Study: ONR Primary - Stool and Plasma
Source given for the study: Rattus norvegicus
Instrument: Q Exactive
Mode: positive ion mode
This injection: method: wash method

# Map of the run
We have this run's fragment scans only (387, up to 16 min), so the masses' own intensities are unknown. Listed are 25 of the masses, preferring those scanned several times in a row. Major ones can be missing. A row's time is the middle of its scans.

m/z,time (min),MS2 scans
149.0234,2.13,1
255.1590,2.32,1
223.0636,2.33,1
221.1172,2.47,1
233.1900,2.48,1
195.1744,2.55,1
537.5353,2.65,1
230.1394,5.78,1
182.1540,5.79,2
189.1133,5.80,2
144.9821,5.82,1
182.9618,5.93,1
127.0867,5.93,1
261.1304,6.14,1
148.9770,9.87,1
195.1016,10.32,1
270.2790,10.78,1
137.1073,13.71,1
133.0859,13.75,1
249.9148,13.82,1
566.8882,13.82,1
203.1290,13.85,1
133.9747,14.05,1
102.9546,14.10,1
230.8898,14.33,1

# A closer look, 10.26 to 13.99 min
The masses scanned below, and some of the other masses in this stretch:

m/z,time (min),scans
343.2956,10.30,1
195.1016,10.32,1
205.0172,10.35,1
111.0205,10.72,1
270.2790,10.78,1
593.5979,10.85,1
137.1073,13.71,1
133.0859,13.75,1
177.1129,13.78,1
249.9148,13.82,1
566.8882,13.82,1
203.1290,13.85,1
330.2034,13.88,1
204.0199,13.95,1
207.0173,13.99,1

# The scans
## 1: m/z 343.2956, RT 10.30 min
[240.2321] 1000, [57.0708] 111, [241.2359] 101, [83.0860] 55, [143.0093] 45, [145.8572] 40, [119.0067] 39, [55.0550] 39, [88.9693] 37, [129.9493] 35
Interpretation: Best ion formula, uncertain: C19H39N2O3+. This spectrum alone may not be enough to confirm it.

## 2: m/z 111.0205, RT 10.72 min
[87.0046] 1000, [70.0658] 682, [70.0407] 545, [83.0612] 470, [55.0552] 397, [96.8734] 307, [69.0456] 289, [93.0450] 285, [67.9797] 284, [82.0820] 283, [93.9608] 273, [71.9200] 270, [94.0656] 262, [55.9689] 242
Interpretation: Unassigned.

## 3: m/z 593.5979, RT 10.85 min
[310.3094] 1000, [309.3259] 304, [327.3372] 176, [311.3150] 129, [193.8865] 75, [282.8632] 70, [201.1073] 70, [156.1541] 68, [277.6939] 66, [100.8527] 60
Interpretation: Best ion formula, uncertain: C38H77N2O2+. This spectrum alone may not be enough to confirm it.

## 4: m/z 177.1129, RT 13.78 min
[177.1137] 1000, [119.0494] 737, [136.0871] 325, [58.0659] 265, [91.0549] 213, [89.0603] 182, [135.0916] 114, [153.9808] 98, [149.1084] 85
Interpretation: Best ion formula, uncertain: C9H13N4+.

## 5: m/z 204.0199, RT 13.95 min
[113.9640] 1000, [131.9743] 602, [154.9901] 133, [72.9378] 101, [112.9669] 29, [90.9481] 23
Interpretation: Likely inorganic or metal-containing ion.

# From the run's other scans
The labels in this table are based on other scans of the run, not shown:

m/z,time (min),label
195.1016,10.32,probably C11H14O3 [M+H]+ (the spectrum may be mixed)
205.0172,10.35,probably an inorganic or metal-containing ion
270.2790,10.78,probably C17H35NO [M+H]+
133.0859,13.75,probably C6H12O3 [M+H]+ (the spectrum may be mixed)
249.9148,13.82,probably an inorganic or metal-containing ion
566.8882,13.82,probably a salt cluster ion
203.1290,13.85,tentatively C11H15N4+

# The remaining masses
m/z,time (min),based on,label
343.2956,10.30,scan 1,tentatively C19H39N2O3+
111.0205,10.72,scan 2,unlabelled
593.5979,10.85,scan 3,tentatively C38H77N2O2+
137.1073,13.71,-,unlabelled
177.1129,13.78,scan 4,tentatively C9H13N4+
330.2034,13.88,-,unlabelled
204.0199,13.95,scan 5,probably an inorganic or metal-containing ion
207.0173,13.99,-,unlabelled